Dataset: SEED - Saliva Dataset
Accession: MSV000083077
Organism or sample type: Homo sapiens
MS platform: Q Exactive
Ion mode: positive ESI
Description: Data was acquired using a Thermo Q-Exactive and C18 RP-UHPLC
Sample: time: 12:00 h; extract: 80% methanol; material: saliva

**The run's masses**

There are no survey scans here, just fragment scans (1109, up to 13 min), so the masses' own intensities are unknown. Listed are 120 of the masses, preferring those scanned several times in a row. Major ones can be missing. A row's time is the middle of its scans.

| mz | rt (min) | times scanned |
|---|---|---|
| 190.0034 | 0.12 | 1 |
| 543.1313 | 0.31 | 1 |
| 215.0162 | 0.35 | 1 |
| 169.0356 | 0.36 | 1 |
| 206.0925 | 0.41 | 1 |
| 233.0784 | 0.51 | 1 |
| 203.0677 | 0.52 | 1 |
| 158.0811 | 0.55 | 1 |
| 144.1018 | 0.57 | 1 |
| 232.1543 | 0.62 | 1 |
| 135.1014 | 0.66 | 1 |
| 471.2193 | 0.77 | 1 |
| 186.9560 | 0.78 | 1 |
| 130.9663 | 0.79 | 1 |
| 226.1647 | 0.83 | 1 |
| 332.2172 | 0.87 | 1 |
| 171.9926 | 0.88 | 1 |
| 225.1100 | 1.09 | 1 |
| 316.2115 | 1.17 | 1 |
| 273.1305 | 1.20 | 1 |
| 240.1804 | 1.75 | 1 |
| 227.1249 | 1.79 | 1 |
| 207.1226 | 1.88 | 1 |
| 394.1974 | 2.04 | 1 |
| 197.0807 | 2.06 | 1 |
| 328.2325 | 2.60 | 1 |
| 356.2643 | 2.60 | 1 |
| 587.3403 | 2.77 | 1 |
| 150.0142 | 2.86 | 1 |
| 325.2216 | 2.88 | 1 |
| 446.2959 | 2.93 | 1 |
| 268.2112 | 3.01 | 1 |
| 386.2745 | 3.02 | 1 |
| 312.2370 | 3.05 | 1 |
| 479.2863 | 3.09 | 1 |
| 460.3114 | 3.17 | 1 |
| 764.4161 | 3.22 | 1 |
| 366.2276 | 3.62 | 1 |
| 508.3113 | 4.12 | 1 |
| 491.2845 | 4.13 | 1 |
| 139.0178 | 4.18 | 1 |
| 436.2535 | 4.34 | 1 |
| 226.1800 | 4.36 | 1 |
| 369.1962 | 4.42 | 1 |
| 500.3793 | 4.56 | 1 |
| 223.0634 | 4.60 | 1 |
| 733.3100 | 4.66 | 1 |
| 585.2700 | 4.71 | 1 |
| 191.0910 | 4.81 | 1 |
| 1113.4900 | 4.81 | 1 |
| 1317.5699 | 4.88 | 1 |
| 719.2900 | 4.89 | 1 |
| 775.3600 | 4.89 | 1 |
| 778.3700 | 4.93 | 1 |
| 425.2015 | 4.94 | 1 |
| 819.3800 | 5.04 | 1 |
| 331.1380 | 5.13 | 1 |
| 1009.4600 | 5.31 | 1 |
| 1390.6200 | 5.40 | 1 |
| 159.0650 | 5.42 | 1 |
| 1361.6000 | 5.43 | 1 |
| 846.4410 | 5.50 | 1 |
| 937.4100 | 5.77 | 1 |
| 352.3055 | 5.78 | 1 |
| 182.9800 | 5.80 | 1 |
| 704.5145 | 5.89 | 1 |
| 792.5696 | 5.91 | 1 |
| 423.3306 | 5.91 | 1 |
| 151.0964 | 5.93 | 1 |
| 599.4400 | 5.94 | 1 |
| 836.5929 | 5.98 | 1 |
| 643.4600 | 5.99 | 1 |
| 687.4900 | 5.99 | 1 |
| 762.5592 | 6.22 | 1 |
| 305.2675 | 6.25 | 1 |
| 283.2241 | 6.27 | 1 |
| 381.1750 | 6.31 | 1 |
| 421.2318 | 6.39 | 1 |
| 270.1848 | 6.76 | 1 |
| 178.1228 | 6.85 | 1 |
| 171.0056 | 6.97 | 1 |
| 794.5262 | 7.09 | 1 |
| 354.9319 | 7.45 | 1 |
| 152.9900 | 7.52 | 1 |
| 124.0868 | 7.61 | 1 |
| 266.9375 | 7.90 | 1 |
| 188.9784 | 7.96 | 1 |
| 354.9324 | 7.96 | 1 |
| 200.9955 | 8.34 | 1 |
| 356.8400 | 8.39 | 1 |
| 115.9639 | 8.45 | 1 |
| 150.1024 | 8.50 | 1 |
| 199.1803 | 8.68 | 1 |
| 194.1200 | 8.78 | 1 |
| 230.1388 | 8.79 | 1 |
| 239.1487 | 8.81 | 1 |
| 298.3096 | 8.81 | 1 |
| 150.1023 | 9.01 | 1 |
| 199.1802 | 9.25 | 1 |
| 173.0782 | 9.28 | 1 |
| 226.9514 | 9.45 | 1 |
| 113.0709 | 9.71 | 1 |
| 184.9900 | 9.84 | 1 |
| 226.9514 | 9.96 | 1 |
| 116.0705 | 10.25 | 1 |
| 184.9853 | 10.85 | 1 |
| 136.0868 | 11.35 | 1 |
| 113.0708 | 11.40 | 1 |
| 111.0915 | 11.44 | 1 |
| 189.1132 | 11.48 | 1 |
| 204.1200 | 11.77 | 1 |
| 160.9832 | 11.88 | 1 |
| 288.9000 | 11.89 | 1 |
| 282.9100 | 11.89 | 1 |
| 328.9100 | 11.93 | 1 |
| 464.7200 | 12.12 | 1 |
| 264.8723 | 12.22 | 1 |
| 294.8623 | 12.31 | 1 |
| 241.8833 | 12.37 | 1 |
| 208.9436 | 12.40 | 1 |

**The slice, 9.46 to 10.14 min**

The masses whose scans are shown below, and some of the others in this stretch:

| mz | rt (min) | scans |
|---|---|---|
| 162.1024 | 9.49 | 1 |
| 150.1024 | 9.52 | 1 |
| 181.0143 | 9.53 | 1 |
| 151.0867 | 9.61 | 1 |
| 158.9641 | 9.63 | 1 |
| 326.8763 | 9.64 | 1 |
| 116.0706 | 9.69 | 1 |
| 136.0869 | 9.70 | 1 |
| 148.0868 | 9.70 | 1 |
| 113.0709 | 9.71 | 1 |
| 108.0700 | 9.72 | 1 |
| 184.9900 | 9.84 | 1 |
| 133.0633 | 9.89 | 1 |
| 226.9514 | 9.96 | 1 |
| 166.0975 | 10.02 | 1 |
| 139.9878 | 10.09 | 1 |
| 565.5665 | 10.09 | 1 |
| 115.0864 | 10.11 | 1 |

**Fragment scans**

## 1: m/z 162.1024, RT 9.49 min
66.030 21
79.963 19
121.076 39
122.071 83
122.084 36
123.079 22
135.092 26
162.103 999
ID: Ion formula C9H12N3+; adduct and structure open. Estimated probability 1.00.
Peak formulas, by exact mass:
  m/z 162.103 C9H12N3+ (precursor)
  m/z 135.092 C8H11N2+ loss of HCN
  m/z 123.079 C6H9N3+•
  m/z 122.084 C7H10N2+•
  m/z 122.071 C6H8N3+ loss of C3H4
  m/z 121.076 C7H9N2+ loss of C2H3N

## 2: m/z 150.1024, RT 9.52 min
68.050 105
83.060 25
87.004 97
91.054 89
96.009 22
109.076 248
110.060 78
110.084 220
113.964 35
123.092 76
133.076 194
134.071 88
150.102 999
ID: Ion formula C8H12N3+; adduct and structure open. Estimated probability 0.99.
Peak formulas, by exact mass:
  m/z 150.102 C8H12N3+ (precursor)
  m/z 134.071 C7H8N3+ loss of CH4
  m/z 133.076 C8H9N2+ loss of NH3
  m/z 123.092 C7H11N2+ loss of HCN
  m/z 109.076 C6H9N2+ loss of C2H3N
  m/z 91.054 C7H7+ loss of CH5N3
  m/z 83.060 C4H7N2+ loss of C4H5N
  m/z 68.050 C4H6N+ loss of C4H6N2

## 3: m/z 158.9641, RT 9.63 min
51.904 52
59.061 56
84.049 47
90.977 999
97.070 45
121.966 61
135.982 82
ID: Reads as salt cluster ion. Estimated probability 0.80.

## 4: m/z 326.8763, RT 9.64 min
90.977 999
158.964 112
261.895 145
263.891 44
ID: Reads as inorganic or metal-containing ion. Estimated probability 0.80.

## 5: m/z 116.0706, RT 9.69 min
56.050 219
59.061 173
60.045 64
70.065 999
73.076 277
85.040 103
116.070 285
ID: [M+H]+ of C5H9NO2: Proline, O=C(O)C1CCCN1. Estimated probability 0.92. Likely class: Carboxylic acids and derivatives.
Structure candidates for C5H9NO2 [M+H]+, most likely first:
  Proline, O=C(O)C1CCCN1: 92%
  other: 8%
Peak formulas, by exact mass:
  m/z 116.070 C5H10NO2+ (precursor)
  m/z 70.065 C4H8N+ pyrrolinium (proline/pyrrolidine immonium)
  m/z 60.045 C2H6NO+ loss of C3H4O
  m/z 56.050 C3H6N+ loss of C2H4O2

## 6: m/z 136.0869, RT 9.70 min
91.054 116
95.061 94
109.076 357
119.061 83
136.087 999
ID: Ion formula C7H10N3+; adduct and structure open. Estimated probability 1.00.
Peak formulas, by exact mass:
  m/z 136.087 C7H10N3+ (precursor)
  m/z 119.061 C7H7N2+ loss of NH3
  m/z 109.076 C6H9N2+ loss of HCN
  m/z 95.061 C5H7N2+ loss of C2H3N

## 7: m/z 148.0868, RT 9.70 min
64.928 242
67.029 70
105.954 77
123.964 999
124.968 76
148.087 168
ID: Ion formula C8H10N3+; adduct and structure open. A better scan would help confirm this. Much of the strong signal is not assigned to this ion.

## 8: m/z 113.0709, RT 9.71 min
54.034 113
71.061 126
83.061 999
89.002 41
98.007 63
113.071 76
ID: C5H9N2O+; most likely C5H8N2O as [M+H]+. No structure assigned. Estimated probability 0.94.
Peak formulas, by exact mass:
  m/z 113.071 C5H9N2O+ (precursor)
  m/z 83.061 C4H7N2+ loss of CH2O
  m/z 71.061 C3H7N2+ loss of C2H2O
  m/z 54.034 C3H4N+ loss of C2H5NO

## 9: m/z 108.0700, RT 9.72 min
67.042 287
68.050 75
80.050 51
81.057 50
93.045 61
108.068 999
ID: Low-mass fragments fit 93.045 C5H5N2+, 80.050 C5H6N+, 68.050 C4H6N+.

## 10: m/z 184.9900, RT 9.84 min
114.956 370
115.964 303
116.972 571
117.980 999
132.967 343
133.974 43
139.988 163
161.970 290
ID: Reads as inorganic or metal-containing ion. Estimated probability 0.80.

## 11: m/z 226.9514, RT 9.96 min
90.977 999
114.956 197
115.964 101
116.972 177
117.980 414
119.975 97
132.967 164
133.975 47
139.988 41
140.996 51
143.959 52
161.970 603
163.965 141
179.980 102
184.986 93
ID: Reads as salt cluster ion. Estimated probability 0.80.

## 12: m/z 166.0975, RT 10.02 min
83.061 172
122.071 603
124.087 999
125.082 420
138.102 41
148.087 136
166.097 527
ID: C8H12N3O+; most likely C8H11N3O as [M+H]+. No structure assigned. Estimated probability 0.89.
Structure candidates for C8H11N3O [M+H]+, most likely first:
  N-[(2-methylpyrimidin-4-yl)methyl]acetamide, CC(=O)NCc1ccnc(C)n1: 5%
  CC(=O)Cc1cnc(C)nc1N (in silico): 5%
  Cc1ncc(CCC=O)c(N)n1 (in silico): 3%
  other: 87%
Peak formulas, by exact mass:
  m/z 166.097 C8H12N3O+ (precursor)
  m/z 148.087 C8H10N3+ loss of H2O
  m/z 138.102 C7H12N3+ loss of CO
  m/z 124.087 C6H10N3+ loss of C2H2O
  m/z 122.071 C6H8N3+ loss of C2H4O
  m/z 83.061 C4H7N2+ loss of C4H5NO

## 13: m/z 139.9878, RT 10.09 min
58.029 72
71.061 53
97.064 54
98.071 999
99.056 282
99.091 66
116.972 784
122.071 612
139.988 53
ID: Reads as inorganic or metal-containing ion. A better scan would help confirm this. Estimated probability 0.78.

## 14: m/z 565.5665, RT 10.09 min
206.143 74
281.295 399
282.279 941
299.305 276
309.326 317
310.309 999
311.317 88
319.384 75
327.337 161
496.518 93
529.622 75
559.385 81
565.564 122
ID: Likely N-[2-(hexadecanoylamino)ethyl]octadecanamide, CCCCCCCCCCCCCCCCCC(=O)NCCNC(=O)CCCCCCCCCCCCCCC or a close isomer (C36H72N2O2, [M+H]+). Estimated probability 0.73. Likely class: Fatty Acyls.
Peak formulas, by exact mass:
  m/z 565.564 C36H73N2O2+ (precursor)
  m/z 327.337 C20H43N2O+
  m/z 310.309 C20H40NO+
  m/z 309.326 C20H41N2+
  m/z 299.305 C18H39N2O+
  m/z 282.279 C18H36NO+
  m/z 281.295 C18H37N2+

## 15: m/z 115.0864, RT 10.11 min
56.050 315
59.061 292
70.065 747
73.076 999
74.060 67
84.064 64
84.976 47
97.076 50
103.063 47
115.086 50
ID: C5H11N2O+; most likely C5H10N2O as [M+H]+. No structure assigned. Estimated probability 0.74.
Structure candidates for C5H10N2O [M+H]+, most likely first:
  N-ethanimidoyl-N-methylacetamide, CC(=N)N(C)C(C)=O: 10%
  other: 90%
Peak formulas, by exact mass:
  m/z 115.086 C5H11N2O+ (precursor)
  m/z 97.076 C5H9N2+ loss of H2O
  m/z 74.060 C3H8NO+ loss of C2H3N
  m/z 73.076 C3H9N2+ loss of C2H2O
  m/z 70.065 C4H8N+ loss of CH3NO
  m/z 59.061 C2H7N2+ loss of C3H4O
  m/z 56.050 C3H6N+ loss of C2H5NO

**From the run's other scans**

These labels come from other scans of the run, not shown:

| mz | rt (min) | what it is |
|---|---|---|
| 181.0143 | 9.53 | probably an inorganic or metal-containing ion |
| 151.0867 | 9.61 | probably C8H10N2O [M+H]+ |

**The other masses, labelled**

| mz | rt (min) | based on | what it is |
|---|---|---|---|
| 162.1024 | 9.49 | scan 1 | C9H12N3+ |
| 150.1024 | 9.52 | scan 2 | C8H12N3+ |
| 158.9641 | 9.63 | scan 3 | probably a salt cluster ion |
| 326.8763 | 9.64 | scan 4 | probably an inorganic or metal-containing ion |
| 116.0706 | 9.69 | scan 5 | Proline, C5H9NO2 [M+H]+ |
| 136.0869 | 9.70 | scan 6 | C7H10N3+ |
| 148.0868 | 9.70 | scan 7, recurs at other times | probably C8H10N3+ (the spectrum may be mixed) (perhaps background, or a peak's tail) |
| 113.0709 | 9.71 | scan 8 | probably C5H8N2O [M+H]+ |
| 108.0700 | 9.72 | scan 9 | unknown |
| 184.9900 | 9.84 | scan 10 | probably an inorganic or metal-containing ion |
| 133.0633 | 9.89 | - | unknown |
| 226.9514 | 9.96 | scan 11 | probably a salt cluster ion |
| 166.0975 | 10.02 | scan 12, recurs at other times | probably C8H11N3O [M+H]+ (perhaps background, or a peak's tail) |
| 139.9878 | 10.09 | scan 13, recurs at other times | probably an inorganic or metal-containing ion (perhaps background, or a peak's tail) |
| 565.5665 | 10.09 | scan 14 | likely N-[2-(hexadecanoylamino)ethyl]octadecanamide or an isomer, C36H72N2O2 [M+H]+, usually a lab contaminant |
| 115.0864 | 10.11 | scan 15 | probably C5H10N2O [M+H]+ |